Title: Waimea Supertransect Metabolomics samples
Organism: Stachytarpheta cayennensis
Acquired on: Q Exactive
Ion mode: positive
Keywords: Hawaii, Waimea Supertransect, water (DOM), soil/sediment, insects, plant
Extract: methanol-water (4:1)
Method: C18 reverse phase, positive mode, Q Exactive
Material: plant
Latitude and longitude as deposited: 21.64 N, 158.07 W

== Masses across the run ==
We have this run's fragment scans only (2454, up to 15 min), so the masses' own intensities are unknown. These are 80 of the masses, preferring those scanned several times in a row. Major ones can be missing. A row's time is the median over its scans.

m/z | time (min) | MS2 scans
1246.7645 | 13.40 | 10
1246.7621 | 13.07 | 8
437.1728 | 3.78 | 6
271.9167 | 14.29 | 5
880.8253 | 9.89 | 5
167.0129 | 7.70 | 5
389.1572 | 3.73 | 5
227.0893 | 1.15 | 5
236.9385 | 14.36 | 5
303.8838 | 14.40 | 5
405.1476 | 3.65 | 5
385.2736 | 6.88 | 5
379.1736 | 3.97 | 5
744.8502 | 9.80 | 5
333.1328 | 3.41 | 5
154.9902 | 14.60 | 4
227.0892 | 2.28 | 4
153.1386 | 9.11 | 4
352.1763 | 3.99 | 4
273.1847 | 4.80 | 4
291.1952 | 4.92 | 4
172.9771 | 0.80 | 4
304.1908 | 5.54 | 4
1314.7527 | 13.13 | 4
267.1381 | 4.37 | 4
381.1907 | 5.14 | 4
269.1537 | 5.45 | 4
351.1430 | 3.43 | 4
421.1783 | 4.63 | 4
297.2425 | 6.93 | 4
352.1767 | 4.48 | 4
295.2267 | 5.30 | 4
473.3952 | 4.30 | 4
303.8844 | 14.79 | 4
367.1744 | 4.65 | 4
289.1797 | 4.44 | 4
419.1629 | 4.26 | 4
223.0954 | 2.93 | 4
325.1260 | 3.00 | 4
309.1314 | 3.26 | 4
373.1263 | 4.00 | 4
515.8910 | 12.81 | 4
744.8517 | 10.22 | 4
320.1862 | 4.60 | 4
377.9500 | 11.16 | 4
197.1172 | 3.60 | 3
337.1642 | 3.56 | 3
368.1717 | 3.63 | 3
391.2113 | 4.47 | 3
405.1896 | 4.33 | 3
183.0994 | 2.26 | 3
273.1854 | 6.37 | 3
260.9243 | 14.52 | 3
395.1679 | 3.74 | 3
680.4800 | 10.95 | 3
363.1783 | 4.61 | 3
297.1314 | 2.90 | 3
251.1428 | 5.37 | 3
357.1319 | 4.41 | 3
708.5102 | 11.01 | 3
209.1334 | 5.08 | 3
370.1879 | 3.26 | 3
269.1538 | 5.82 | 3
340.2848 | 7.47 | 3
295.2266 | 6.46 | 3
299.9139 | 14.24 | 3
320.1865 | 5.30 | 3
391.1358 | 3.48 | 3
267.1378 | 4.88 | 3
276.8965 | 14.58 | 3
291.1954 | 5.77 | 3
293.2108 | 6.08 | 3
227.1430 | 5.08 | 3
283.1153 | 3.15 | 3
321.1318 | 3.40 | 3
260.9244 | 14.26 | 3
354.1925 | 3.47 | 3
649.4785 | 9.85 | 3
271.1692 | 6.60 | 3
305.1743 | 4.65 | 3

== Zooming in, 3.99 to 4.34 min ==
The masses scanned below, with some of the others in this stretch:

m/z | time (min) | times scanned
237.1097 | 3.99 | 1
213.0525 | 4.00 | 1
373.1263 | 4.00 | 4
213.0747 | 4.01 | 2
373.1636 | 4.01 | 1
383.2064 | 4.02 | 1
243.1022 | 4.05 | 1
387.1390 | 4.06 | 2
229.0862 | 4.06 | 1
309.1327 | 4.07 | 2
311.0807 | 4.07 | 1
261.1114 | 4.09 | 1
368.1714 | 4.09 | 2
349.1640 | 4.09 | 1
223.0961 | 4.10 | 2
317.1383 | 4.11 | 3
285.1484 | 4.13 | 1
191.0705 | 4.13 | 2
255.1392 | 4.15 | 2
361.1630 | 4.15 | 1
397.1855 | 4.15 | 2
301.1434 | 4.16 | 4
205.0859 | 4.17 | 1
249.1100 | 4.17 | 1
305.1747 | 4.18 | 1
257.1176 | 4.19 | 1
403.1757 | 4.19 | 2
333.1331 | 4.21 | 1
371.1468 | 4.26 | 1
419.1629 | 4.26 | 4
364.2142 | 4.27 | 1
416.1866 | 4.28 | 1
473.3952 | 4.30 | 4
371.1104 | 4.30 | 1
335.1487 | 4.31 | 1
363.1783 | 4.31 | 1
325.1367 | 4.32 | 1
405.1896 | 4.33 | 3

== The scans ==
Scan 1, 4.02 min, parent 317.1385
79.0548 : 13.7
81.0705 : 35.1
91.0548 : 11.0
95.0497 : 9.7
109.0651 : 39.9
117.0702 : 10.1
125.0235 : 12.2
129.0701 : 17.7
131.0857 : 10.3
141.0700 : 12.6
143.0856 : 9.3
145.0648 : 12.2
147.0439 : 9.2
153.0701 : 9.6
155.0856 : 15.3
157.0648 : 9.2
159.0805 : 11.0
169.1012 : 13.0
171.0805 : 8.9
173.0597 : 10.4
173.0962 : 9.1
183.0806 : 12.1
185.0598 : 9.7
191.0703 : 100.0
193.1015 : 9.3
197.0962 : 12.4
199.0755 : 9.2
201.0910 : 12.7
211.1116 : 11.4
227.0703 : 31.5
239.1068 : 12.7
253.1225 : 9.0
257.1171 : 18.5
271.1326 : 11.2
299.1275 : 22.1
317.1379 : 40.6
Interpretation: The ion is C18H21O5+. Confidence 0.99.
Assigned peaks: m/z 79.0548 C6H7+; m/z 81.0705 C6H9+; m/z 91.0548 C7H7+; m/z 95.0497 C6H7O+; m/z 109.0651 C7H9O+; m/z 117.0702 C9H9+; m/z 125.0235 C6H5O3+; m/z 129.0701 C10H9+; m/z 131.0857 C10H11+; m/z 141.0700 C11H9+; m/z 143.0856 C11H11+; m/z 145.0648 C10H9O+; m/z 147.0439 C9H7O2+; m/z 153.0701 C12H9+; m/z 155.0856 C12H11+; m/z 157.0648 C11H9O+; m/z 159.0805 C11H11O+; m/z 169.1012 C13H13+; m/z 171.0805 C12H11O+; m/z 173.0597 C11H9O2+; m/z 173.0962 C12H13O+; m/z 183.0806 C13H11O+; m/z 185.0598 C12H9O2+; m/z 191.0703 C11H11O3+; m/z 193.1015 C15H13+; m/z 197.0962 C14H13O+; m/z 199.0755 C13H11O2+; m/z 201.0910 C13H13O2+; m/z 211.1116 C15H15O+; m/z 227.0703 C14H11O3+; m/z 239.1068 C16H15O2+; m/z 253.1225 C17H17O2+; m/z 257.1171 C16H17O3+; m/z 271.1326 C17H19O3+; m/z 299.1275 C18H19O4+; m/z 317.1379 precursor

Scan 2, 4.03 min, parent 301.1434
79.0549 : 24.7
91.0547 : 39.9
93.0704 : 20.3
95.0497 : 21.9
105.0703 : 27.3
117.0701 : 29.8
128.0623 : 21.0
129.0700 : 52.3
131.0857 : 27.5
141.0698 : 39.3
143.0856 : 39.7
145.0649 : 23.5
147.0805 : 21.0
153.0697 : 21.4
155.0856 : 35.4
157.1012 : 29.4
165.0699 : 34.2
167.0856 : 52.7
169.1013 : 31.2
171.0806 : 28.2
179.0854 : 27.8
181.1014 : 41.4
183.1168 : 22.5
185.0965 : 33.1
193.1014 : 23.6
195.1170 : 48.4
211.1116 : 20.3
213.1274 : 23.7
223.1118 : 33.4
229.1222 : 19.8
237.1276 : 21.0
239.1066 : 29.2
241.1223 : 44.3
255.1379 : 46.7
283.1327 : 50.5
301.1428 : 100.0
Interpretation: The ion is C18H21O4+. Confidence 0.99.
Assigned peaks: m/z 79.0549 C6H7+; m/z 91.0547 C7H7+; m/z 93.0704 C7H9+; m/z 95.0497 C6H7O+; m/z 105.0703 C8H9+; m/z 117.0701 C9H9+; m/z 128.0623 C10H8+•; m/z 129.0700 C10H9+; m/z 131.0857 C10H11+; m/z 141.0698 C11H9+; m/z 143.0856 C11H11+; m/z 145.0649 C10H9O+; m/z 147.0805 C10H11O+; m/z 153.0697 C12H9+; m/z 155.0856 C12H11+; m/z 157.1012 C12H13+; m/z 165.0699 C13H9+; m/z 167.0856 C13H11+; m/z 169.1013 C13H13+; m/z 171.0806 C12H11O+; m/z 179.0854 C14H11+; m/z 181.1014 C14H13+; m/z 183.1168 C14H15+; m/z 185.0965 C13H13O+; m/z 193.1014 C15H13+; m/z 195.1170 C15H15+; m/z 211.1116 C15H15O+; m/z 213.1274 C15H17O+; m/z 223.1118 C16H15O+; m/z 229.1222 C15H17O2+; m/z 237.1276 C17H17O+; m/z 239.1066 C16H15O2+; m/z 241.1223 C16H17O2+; m/z 255.1379 C17H19O2+; m/z 283.1327 C18H19O3+; m/z 301.1428 precursor

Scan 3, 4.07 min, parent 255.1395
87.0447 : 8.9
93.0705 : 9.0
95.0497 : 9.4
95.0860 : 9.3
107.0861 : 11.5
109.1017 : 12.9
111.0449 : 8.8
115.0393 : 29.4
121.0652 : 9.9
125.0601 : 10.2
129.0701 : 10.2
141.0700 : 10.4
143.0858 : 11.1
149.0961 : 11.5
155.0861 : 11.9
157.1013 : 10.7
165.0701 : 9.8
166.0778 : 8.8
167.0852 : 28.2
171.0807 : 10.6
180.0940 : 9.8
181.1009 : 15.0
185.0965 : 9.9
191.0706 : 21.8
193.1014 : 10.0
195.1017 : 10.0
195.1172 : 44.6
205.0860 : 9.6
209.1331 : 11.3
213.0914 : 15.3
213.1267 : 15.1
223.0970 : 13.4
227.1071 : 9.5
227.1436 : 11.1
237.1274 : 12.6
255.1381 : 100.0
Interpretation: Fragments with one fitting formula: 157.1013 C12H13+, 155.0861 C12H11+, 143.0858 C11H11+, 141.0700 C11H9+, 129.0701 C10H9+, 125.0601 C7H9O2+, 121.0652 C8H9O+, 111.0449 C6H7O2+, 109.1017 C8H13+, 107.0861 C8H11+, 95.0860 C7H11+, 95.0497 C6H7O+, 93.0705 C7H9+. No confident formula. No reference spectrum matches.

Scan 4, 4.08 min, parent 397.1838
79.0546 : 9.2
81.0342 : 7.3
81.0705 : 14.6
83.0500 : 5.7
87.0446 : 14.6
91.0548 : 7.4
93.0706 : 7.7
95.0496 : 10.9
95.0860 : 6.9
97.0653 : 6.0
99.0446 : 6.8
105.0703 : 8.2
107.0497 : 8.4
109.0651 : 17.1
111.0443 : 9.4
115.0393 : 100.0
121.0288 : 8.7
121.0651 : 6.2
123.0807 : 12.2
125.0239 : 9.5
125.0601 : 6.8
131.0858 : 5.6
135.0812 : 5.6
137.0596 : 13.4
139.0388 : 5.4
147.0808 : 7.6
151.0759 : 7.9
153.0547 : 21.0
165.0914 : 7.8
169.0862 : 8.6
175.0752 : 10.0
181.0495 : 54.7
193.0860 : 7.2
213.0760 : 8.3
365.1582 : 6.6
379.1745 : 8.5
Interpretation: C20H29O8+; most likely C20H28O8 as [M+H]+. No structure assigned. Confidence 0.87.
Assigned peaks: m/z 79.0546 C6H7+; m/z 81.0342 C5H5O+; m/z 81.0705 C6H9+; m/z 83.0500 C5H7O+; m/z 87.0446 C4H7O2+; m/z 91.0548 C7H7+; m/z 93.0706 C7H9+; m/z 95.0496 C6H7O+; m/z 95.0860 C7H11+; m/z 97.0653 C6H9O+; m/z 99.0446 C5H7O2+; m/z 105.0703 C8H9+; m/z 107.0497 C7H7O+; m/z 109.0651 C7H9O+; m/z 111.0443 C6H7O2+; m/z 115.0393 C5H7O3+; m/z 121.0288 C7H5O2+; m/z 121.0651 C8H9O+; m/z 123.0807 C8H11O+; m/z 125.0239 C6H5O3+; m/z 125.0601 C7H9O2+; m/z 131.0858 C10H11+; m/z 135.0812 C9H11O+; m/z 137.0596 C8H9O2+; m/z 139.0388 C7H7O3+; m/z 147.0808 C10H11O+; m/z 151.0759 C9H11O2+; m/z 153.0547 C8H9O3+; m/z 165.0914 C10H13O2+; m/z 169.0862 C9H13O3+; m/z 175.0752 C11H11O2+; m/z 181.0495 C9H9O4+; m/z 193.0860 C11H13O3+; m/z 213.0760 C10H13O5+; m/z 379.1745 C20H27O7+

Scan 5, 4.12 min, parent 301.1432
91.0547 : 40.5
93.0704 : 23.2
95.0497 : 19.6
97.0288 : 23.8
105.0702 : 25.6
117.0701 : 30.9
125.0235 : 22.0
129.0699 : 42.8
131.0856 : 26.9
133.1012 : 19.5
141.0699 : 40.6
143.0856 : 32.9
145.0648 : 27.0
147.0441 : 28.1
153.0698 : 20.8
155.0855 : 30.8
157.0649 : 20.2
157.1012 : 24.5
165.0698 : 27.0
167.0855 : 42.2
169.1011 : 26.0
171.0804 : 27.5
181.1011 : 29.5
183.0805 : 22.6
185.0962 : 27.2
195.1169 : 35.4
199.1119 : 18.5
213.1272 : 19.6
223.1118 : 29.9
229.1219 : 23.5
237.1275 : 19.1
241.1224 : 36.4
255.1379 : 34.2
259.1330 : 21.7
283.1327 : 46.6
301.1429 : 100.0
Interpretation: The ion is C18H21O4+. Confidence 1.00.
Assigned peaks: m/z 91.0547 C7H7+; m/z 93.0704 C7H9+; m/z 95.0497 C6H7O+; m/z 97.0288 C5H5O2+; m/z 105.0702 C8H9+; m/z 117.0701 C9H9+; m/z 125.0235 C6H5O3+; m/z 129.0699 C10H9+; m/z 131.0856 C10H11+; m/z 133.1012 C10H13+; m/z 141.0699 C11H9+; m/z 143.0856 C11H11+; m/z 145.0648 C10H9O+; m/z 147.0441 C9H7O2+; m/z 153.0698 C12H9+; m/z 155.0855 C12H11+; m/z 157.0649 C11H9O+; m/z 157.1012 C12H13+; m/z 165.0698 C13H9+; m/z 167.0855 C13H11+; m/z 169.1011 C13H13+; m/z 171.0804 C12H11O+; m/z 181.1011 C14H13+; m/z 183.0805 C13H11O+; m/z 185.0962 C13H13O+; m/z 195.1169 C15H15+; m/z 199.1119 C14H15O+; m/z 213.1272 C15H17O+; m/z 223.1118 C16H15O+; m/z 229.1219 C15H17O2+; m/z 237.1275 C17H17O+; m/z 241.1224 C16H17O2+; m/z 255.1379 C17H19O2+; m/z 259.1330 C16H19O3+; m/z 283.1327 C18H19O3+; m/z 301.1429 precursor

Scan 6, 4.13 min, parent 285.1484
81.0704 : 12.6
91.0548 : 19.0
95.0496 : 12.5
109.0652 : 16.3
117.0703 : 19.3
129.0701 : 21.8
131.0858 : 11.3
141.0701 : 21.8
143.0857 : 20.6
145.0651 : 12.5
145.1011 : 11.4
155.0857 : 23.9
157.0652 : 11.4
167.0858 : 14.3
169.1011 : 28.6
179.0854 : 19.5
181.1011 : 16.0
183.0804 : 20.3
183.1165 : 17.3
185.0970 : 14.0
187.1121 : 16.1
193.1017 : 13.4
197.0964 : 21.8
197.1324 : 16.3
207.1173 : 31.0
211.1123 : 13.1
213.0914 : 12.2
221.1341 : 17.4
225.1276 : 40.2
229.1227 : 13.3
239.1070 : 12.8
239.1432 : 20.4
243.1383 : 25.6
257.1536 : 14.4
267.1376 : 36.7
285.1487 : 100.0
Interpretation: The ion is C18H21O3+. Confidence 0.99.
Assigned peaks: m/z 81.0704 C6H9+; m/z 91.0548 C7H7+; m/z 95.0496 C6H7O+; m/z 109.0652 C7H9O+; m/z 117.0703 C9H9+; m/z 129.0701 C10H9+; m/z 131.0858 C10H11+; m/z 141.0701 C11H9+; m/z 143.0857 C11H11+; m/z 145.0651 C10H9O+; m/z 145.1011 C11H13+; m/z 155.0857 C12H11+; m/z 157.0652 C11H9O+; m/z 167.0858 C13H11+; m/z 169.1011 C13H13+; m/z 179.0854 C14H11+; m/z 181.1011 C14H13+; m/z 183.0804 C13H11O+; m/z 183.1165 C14H15+; m/z 185.0970 C13H13O+; m/z 187.1121 C13H15O+; m/z 193.1017 C15H13+; m/z 197.0964 C14H13O+; m/z 197.1324 C15H17+; m/z 207.1173 C16H15+; m/z 211.1123 C15H15O+; m/z 213.0914 C14H13O2+; m/z 225.1276 C16H17O+; m/z 229.1227 C15H17O2+; m/z 239.1070 C16H15O2+; m/z 239.1432 C17H19O+; m/z 243.1383 C16H19O2+; m/z 257.1536 C17H21O2+; m/z 267.1376 C18H19O2+; m/z 285.1487 precursor

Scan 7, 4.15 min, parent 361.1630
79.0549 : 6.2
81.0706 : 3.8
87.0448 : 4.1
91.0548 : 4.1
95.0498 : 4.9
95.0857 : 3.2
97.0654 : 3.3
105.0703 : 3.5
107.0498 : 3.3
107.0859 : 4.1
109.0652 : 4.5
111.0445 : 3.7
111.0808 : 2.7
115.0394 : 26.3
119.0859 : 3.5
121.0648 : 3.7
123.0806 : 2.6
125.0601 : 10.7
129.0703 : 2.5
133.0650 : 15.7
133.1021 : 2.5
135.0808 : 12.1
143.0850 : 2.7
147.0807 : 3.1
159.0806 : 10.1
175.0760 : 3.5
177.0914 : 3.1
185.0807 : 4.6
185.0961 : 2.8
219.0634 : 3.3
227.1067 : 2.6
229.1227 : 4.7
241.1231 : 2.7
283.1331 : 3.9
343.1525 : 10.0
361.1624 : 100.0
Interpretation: Precursor loses H2O to 343.1525. Candidate ion formulas, none certain: C20H25O6+ 0.79. Under C20H25O6+: peaks explained: 283.1331 C18H19O3+, 241.1231 C16H17O2+, 229.1227 C15H17O2+, 227.1067 C15H15O2+, 185.0961 C13H13O+, 185.0807 C9H13O4+, 177.0914 C11H13O2+, 175.0760 C11H11O2+, 159.0806 C11H11O+, 147.0807 C10H11O+, 143.0850 C11H11+, 135.0808 C9H11O+, 133.1021 C10H13+, 133.0650 C9H9O+, 129.0703 C10H9+, 125.0601 C7H9O2+, 123.0806 C8H11O+, 121.0648 C8H9O+, 119.0859 C9H11+, 115.0394 C5H7O3+, 111.0808 C7H11O+, 111.0445 C6H7O2+, 109.0652 C7H9O+, 107.0859 C8H11+, 107.0498 C7H7O+, 105.0703 C8H9+, 97.0654 C6H9O+, 95.0857 C7H11+, 95.0498 C6H7O+, 91.0548 C7H7+, 87.0448 C4H7O2+, 81.0706 C6H9+, 79.0549 C6H7+. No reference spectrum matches.

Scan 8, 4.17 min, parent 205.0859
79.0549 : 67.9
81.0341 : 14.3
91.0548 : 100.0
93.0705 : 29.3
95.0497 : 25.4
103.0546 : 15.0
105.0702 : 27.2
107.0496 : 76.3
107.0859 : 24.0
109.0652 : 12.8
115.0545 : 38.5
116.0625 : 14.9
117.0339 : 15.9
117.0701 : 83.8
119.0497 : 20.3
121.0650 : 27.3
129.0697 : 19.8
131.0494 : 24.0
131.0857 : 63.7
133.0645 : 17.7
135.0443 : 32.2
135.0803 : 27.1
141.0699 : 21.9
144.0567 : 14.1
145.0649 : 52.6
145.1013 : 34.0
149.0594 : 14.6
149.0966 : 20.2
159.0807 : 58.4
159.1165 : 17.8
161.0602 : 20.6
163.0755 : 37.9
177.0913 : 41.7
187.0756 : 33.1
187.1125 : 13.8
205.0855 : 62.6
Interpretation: The ion is C12H13O3+. Confidence 1.00.
Assigned peaks: m/z 79.0549 C6H7+; m/z 81.0341 C5H5O+; m/z 91.0548 C7H7+; m/z 93.0705 C7H9+; m/z 95.0497 C6H7O+; m/z 103.0546 C8H7+; m/z 105.0702 C8H9+; m/z 107.0496 C7H7O+; m/z 107.0859 C8H11+; m/z 109.0652 C7H9O+; m/z 115.0545 C9H7+; m/z 116.0625 C9H8+•; m/z 117.0339 C8H5O+; m/z 117.0701 C9H9+; m/z 119.0497 C8H7O+; m/z 121.0650 C8H9O+; m/z 129.0697 C10H9+; m/z 131.0494 C9H7O+; m/z 131.0857 C10H11+; m/z 133.0645 C9H9O+; m/z 135.0443 C8H7O2+; m/z 135.0803 C9H11O+; m/z 141.0699 C11H9+; m/z 144.0567 C10H8O+•; m/z 145.0649 C10H9O+; m/z 149.0594 C9H9O2+; m/z 149.0966 C10H13O+; m/z 159.0807 C11H11O+; m/z 161.0602 C10H9O2+; m/z 163.0755 C10H11O2+; m/z 177.0913 C11H13O2+; m/z 187.0756 C12H11O2+; m/z 205.0855 precursor

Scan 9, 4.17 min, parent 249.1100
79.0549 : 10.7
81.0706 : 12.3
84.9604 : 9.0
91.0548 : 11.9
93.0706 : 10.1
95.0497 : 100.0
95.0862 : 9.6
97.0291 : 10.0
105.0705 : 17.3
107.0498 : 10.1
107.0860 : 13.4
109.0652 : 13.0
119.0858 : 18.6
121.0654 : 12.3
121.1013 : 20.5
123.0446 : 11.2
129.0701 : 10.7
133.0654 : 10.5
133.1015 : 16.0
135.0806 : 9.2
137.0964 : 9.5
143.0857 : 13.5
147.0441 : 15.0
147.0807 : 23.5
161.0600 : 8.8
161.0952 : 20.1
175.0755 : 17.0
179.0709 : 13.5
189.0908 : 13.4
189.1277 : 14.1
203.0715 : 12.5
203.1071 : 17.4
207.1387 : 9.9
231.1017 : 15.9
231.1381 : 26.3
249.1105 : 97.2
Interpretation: Ion formula probably C12H18NaO4+. Confidence 0.59.
Assigned peaks: m/z 79.0549 C6H7+; m/z 81.0706 C6H9+; m/z 91.0548 C7H7+; m/z 93.0706 C7H9+; m/z 95.0497 C6H7O+; m/z 95.0862 C7H11+; m/z 97.0291 C5H5O2+; m/z 105.0705 C8H9+; m/z 107.0498 C7H7O+; m/z 107.0860 C8H11+; m/z 109.0652 C7H9O+; m/z 119.0858 C9H11+; m/z 121.0654 C8H9O+; m/z 121.1013 C9H13+; m/z 123.0446 C7H7O2+; m/z 129.0701 C10H9+; m/z 133.0654 C9H9O+; m/z 133.1015 C10H13+; m/z 135.0806 C9H11O+; m/z 137.0964 C9H13O+; m/z 143.0857 C11H11+; m/z 147.0441 C9H7O2+; m/z 147.0807 C10H11O+; m/z 161.0600 C10H9O2+; m/z 175.0755 C11H11O2+; m/z 179.0709 C10H11O3+; m/z 189.0908 C12H13O2+; m/z 249.1105 precursor

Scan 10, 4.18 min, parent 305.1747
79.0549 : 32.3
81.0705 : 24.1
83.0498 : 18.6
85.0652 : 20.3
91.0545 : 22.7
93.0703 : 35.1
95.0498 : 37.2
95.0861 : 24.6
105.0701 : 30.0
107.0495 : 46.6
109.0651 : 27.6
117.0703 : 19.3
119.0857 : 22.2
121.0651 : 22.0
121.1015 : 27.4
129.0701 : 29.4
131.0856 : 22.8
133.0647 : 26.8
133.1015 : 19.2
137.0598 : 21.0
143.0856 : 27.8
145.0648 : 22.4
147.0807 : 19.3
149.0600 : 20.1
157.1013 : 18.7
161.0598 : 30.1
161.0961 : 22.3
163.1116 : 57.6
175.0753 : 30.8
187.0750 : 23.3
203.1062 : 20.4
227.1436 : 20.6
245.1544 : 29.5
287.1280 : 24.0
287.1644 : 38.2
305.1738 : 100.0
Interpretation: The ion is C18H25O4+. Confidence 1.00.
Assigned peaks: m/z 79.0549 C6H7+; m/z 81.0705 C6H9+; m/z 83.0498 C5H7O+; m/z 85.0652 C5H9O+; m/z 91.0545 C7H7+; m/z 93.0703 C7H9+; m/z 95.0498 C6H7O+; m/z 95.0861 C7H11+; m/z 105.0701 C8H9+; m/z 107.0495 C7H7O+; m/z 109.0651 C7H9O+; m/z 117.0703 C9H9+; m/z 119.0857 C9H11+; m/z 121.0651 C8H9O+; m/z 121.1015 C9H13+; m/z 129.0701 C10H9+; m/z 131.0856 C10H11+; m/z 133.0647 C9H9O+; m/z 133.1015 C10H13+; m/z 137.0598 C8H9O2+; m/z 143.0856 C11H11+; m/z 145.0648 C10H9O+; m/z 147.0807 C10H11O+; m/z 149.0600 C9H9O2+; m/z 157.1013 C12H13+; m/z 161.0598 C10H9O2+; m/z 161.0961 C11H13O+; m/z 163.1116 C11H15O+; m/z 175.0753 C11H11O2+; m/z 187.0750 C12H11O2+; m/z 203.1062 C13H15O2+; m/z 227.1436 C16H19O+; m/z 245.1544 C16H21O2+; m/z 287.1644 C18H23O3+; m/z 305.1738 precursor

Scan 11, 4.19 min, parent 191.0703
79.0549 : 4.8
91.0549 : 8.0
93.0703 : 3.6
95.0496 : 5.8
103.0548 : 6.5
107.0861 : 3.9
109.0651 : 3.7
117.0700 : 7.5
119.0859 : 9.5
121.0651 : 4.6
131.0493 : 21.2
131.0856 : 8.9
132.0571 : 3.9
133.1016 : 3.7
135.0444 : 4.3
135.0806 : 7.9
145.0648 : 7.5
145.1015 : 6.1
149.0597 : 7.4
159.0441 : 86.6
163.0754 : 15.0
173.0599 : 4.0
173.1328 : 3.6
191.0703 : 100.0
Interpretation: The ion is C11H11O3+. Confidence 0.99.
Assigned peaks: m/z 79.0549 C6H7+; m/z 91.0549 C7H7+; m/z 93.0703 C7H9+; m/z 95.0496 C6H7O+; m/z 103.0548 C8H7+; m/z 107.0861 C8H11+; m/z 109.0651 C7H9O+; m/z 117.0700 C9H9+; m/z 119.0859 C9H11+; m/z 121.0651 C8H9O+; m/z 131.0493 C9H7O+; m/z 135.0444 C8H7O2+; m/z 135.0806 C9H11O+; m/z 145.0648 C10H9O+; m/z 149.0597 C9H9O2+; m/z 159.0441 C10H7O2+; m/z 163.0754 C10H11O2+; m/z 173.0599 C11H9O2+; m/z 191.0703 precursor

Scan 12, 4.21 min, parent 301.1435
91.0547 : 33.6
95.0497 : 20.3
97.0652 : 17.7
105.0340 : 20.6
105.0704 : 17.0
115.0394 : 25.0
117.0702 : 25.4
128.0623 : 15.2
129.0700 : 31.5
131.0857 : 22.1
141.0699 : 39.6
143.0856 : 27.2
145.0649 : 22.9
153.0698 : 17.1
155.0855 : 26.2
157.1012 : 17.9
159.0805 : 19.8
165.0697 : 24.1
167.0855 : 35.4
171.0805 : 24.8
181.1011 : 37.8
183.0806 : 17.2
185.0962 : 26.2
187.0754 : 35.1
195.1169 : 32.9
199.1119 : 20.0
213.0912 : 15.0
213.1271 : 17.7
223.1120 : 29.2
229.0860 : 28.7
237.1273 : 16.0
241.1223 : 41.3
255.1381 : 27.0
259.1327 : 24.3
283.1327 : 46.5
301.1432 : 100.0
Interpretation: The ion is C18H21O4+. Confidence 1.00.
Assigned peaks: m/z 91.0547 C7H7+; m/z 95.0497 C6H7O+; m/z 97.0652 C6H9O+; m/z 105.0340 C7H5O+; m/z 105.0704 C8H9+; m/z 115.0394 C5H7O3+; m/z 117.0702 C9H9+; m/z 128.0623 C10H8+•; m/z 129.0700 C10H9+; m/z 131.0857 C10H11+; m/z 141.0699 C11H9+; m/z 143.0856 C11H11+; m/z 145.0649 C10H9O+; m/z 153.0698 C12H9+; m/z 155.0855 C12H11+; m/z 157.1012 C12H13+; m/z 159.0805 C11H11O+; m/z 165.0697 C13H9+; m/z 167.0855 C13H11+; m/z 171.0805 C12H11O+; m/z 181.1011 C14H13+; m/z 183.0806 C13H11O+; m/z 185.0962 C13H13O+; m/z 187.0754 C12H11O2+; m/z 195.1169 C15H15+; m/z 199.1119 C14H15O+; m/z 213.0912 C14H13O2+; m/z 213.1271 C15H17O+; m/z 223.1120 C16H15O+; m/z 229.0860 C14H13O3+; m/z 237.1273 C17H17O+; m/z 241.1223 C16H17O2+; m/z 255.1381 C17H19O2+; m/z 259.1327 C16H19O3+; m/z 283.1327 C18H19O3+; m/z 301.1432 precursor

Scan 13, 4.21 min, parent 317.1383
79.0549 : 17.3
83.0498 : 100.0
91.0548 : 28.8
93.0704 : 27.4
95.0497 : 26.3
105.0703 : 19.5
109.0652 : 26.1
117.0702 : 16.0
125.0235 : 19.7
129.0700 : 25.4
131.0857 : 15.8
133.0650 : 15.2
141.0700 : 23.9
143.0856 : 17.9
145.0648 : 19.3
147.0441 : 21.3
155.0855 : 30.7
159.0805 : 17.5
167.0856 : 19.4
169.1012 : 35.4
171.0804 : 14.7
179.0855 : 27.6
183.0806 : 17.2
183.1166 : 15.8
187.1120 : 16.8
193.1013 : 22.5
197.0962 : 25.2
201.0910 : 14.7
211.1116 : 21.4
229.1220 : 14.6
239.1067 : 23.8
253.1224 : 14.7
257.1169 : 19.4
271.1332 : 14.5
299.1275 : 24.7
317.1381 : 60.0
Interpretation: The ion is C18H21O5+. Confidence 1.00.
Assigned peaks: m/z 79.0549 C6H7+; m/z 83.0498 C5H7O+; m/z 91.0548 C7H7+; m/z 93.0704 C7H9+; m/z 95.0497 C6H7O+; m/z 105.0703 C8H9+; m/z 109.0652 C7H9O+; m/z 117.0702 C9H9+; m/z 125.0235 C6H5O3+; m/z 129.0700 C10H9+; m/z 131.0857 C10H11+; m/z 133.0650 C9H9O+; m/z 141.0700 C11H9+; m/z 143.0856 C11H11+; m/z 145.0648 C10H9O+; m/z 147.0441 C9H7O2+; m/z 155.0855 C12H11+; m/z 159.0805 C11H11O+; m/z 167.0856 C13H11+; m/z 169.1012 C13H13+; m/z 171.0804 C12H11O+; m/z 179.0855 C14H11+; m/z 183.0806 C13H11O+; m/z 183.1166 C14H15+; m/z 187.1120 C13H15O+; m/z 193.1013 C15H13+; m/z 197.0962 C14H13O+; m/z 201.0910 C13H13O2+; m/z 211.1116 C15H15O+; m/z 229.1220 C15H17O2+; m/z 239.1067 C16H15O2+; m/z 253.1224 C17H17O2+; m/z 257.1169 C16H17O3+; m/z 271.1332 C17H19O3+; m/z 299.1275 C18H19O4+; m/z 317.1381 precursor

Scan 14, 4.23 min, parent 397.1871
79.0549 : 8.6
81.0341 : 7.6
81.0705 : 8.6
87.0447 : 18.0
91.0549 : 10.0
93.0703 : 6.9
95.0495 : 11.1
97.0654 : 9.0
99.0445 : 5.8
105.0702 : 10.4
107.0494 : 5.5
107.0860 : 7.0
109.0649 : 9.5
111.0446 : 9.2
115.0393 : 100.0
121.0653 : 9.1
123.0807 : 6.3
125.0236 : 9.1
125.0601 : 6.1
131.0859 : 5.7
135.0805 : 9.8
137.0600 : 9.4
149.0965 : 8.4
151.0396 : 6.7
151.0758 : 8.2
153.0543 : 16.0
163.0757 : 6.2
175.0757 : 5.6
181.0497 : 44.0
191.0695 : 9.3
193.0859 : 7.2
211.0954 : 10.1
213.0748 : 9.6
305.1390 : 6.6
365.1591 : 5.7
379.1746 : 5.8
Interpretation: C20H29O8+; most likely C20H28O8 as [M+H]+. No structure assigned. Confidence 0.86.
Assigned peaks: m/z 79.0549 C6H7+; m/z 81.0341 C5H5O+; m/z 81.0705 C6H9+; m/z 87.0447 C4H7O2+; m/z 91.0549 C7H7+; m/z 93.0703 C7H9+; m/z 95.0495 C6H7O+; m/z 97.0654 C6H9O+; m/z 99.0445 C5H7O2+; m/z 105.0702 C8H9+; m/z 107.0494 C7H7O+; m/z 107.0860 C8H11+; m/z 109.0649 C7H9O+; m/z 111.0446 C6H7O2+; m/z 115.0393 C5H7O3+; m/z 121.0653 C8H9O+; m/z 123.0807 C8H11O+; m/z 125.0236 C6H5O3+; m/z 125.0601 C7H9O2+; m/z 131.0859 C10H11+; m/z 135.0805 C9H11O+; m/z 137.0600 C8H9O2+; m/z 149.0965 C10H13O+; m/z 151.0396 C8H7O3+; m/z 151.0758 C9H11O2+; m/z 153.0543 C8H9O3+; m/z 163.0757 C10H11O2+; m/z 175.0757 C11H11O2+; m/z 181.0497 C9H9O4+; m/z 193.0859 C11H13O3+; m/z 305.1390 C17H21O5+; m/z 365.1591 C19H25O7+; m/z 379.1746 C20H27O7+

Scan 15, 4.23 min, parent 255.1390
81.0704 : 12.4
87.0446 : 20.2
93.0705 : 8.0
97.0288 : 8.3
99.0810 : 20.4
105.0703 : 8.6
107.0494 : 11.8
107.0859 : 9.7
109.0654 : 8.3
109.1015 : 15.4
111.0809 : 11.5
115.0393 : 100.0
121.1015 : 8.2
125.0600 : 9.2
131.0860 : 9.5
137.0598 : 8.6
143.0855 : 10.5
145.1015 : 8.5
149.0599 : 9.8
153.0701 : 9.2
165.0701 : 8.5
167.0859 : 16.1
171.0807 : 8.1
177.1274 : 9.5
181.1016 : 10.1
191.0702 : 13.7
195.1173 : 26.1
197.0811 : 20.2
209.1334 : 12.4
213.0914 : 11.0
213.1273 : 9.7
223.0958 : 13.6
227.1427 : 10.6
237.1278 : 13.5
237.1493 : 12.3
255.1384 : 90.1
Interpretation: The ion is C17H19O2+. Possibly formed in the source. Confidence 0.94.
Assigned peaks: m/z 81.0704 C6H9+; m/z 87.0446 C4H7O2+; m/z 93.0705 C7H9+; m/z 97.0288 C5H5O2+; m/z 99.0810 C6H11O+; m/z 105.0703 C8H9+; m/z 107.0494 C7H7O+; m/z 107.0859 C8H11+; m/z 109.0654 C7H9O+; m/z 109.1015 C8H13+; m/z 111.0809 C7H11O+; m/z 121.1015 C9H13+; m/z 125.0600 C7H9O2+; m/z 131.0860 C10H11+; m/z 137.0598 C8H9O2+; m/z 143.0855 C11H11+; m/z 145.1015 C11H13+; m/z 149.0599 C9H9O2+; m/z 153.0701 C12H9+; m/z 165.0701 C13H9+; m/z 167.0859 C13H11+; m/z 171.0807 C12H11O+; m/z 181.1016 C14H13+; m/z 195.1173 C15H15+; m/z 209.1334 C16H17+; m/z 213.0914 C14H13O2+; m/z 213.1273 C15H17O+; m/z 227.1427 C16H19O+; m/z 237.1278 C17H17O+; m/z 255.1384 precursor

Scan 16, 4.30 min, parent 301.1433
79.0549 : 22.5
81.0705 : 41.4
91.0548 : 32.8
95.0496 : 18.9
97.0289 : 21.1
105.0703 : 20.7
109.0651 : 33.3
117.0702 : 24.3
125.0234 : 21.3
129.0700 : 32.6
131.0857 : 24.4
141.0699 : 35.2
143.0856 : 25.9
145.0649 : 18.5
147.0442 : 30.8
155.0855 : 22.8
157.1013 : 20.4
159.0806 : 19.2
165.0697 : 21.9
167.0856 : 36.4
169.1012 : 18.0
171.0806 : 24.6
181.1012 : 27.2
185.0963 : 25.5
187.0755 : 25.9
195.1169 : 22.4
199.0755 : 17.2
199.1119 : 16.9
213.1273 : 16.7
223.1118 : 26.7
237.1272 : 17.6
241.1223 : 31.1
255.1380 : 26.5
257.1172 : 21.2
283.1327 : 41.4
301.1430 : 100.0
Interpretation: The ion is C18H21O4+. Confidence 1.00.
Assigned peaks: m/z 79.0549 C6H7+; m/z 81.0705 C6H9+; m/z 91.0548 C7H7+; m/z 95.0496 C6H7O+; m/z 97.0289 C5H5O2+; m/z 105.0703 C8H9+; m/z 109.0651 C7H9O+; m/z 117.0702 C9H9+; m/z 125.0234 C6H5O3+; m/z 129.0700 C10H9+; m/z 131.0857 C10H11+; m/z 141.0699 C11H9+; m/z 143.0856 C11H11+; m/z 145.0649 C10H9O+; m/z 147.0442 C9H7O2+; m/z 155.0855 C12H11+; m/z 157.1013 C12H13+; m/z 159.0806 C11H11O+; m/z 165.0697 C13H9+; m/z 167.0856 C13H11+; m/z 169.1012 C13H13+; m/z 171.0806 C12H11O+; m/z 181.1012 C14H13+; m/z 185.0963 C13H13O+; m/z 187.0755 C12H11O2+; m/z 195.1169 C15H15+; m/z 199.0755 C13H11O2+; m/z 199.1119 C14H15O+; m/z 213.1273 C15H17O+; m/z 223.1118 C16H15O+; m/z 237.1272 C17H17O+; m/z 241.1223 C16H17O2+; m/z 255.1380 C17H19O2+; m/z 257.1172 C16H17O3+; m/z 283.1327 C18H19O3+; m/z 301.1430 precursor

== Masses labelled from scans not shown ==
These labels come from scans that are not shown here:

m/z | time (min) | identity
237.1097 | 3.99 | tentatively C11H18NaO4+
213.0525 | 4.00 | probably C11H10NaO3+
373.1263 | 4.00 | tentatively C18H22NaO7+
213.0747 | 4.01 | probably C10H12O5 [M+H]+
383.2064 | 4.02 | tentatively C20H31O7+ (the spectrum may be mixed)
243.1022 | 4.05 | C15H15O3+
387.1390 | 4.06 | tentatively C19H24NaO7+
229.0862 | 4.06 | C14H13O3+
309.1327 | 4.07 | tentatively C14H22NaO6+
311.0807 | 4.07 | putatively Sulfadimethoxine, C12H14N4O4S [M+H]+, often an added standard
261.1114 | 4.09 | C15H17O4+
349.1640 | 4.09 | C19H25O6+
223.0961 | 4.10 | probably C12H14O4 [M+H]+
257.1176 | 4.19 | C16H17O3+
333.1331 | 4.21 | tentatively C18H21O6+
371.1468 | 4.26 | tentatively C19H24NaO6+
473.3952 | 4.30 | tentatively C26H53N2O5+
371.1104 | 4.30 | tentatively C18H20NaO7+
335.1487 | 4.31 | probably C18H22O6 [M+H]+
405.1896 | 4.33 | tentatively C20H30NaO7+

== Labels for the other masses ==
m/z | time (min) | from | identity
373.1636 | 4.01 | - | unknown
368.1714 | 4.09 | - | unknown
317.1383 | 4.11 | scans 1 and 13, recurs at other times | C18H21O5+ (perhaps background, or a peak's tail)
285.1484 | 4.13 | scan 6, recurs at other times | C18H21O3+ (perhaps background, or a peak's tail)
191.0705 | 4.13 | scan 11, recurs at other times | C11H11O3+ (perhaps background, or a peak's tail)
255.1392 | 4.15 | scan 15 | probably C17H19O2+
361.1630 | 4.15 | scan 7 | unknown
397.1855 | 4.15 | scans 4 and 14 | probably C20H28O8 [M+H]+
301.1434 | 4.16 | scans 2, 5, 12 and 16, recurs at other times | C18H21O4+ (perhaps background, or a peak's tail)
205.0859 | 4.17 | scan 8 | C12H13O3+
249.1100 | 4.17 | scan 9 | tentatively C12H18NaO4+
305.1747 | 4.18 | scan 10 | C18H25O4+
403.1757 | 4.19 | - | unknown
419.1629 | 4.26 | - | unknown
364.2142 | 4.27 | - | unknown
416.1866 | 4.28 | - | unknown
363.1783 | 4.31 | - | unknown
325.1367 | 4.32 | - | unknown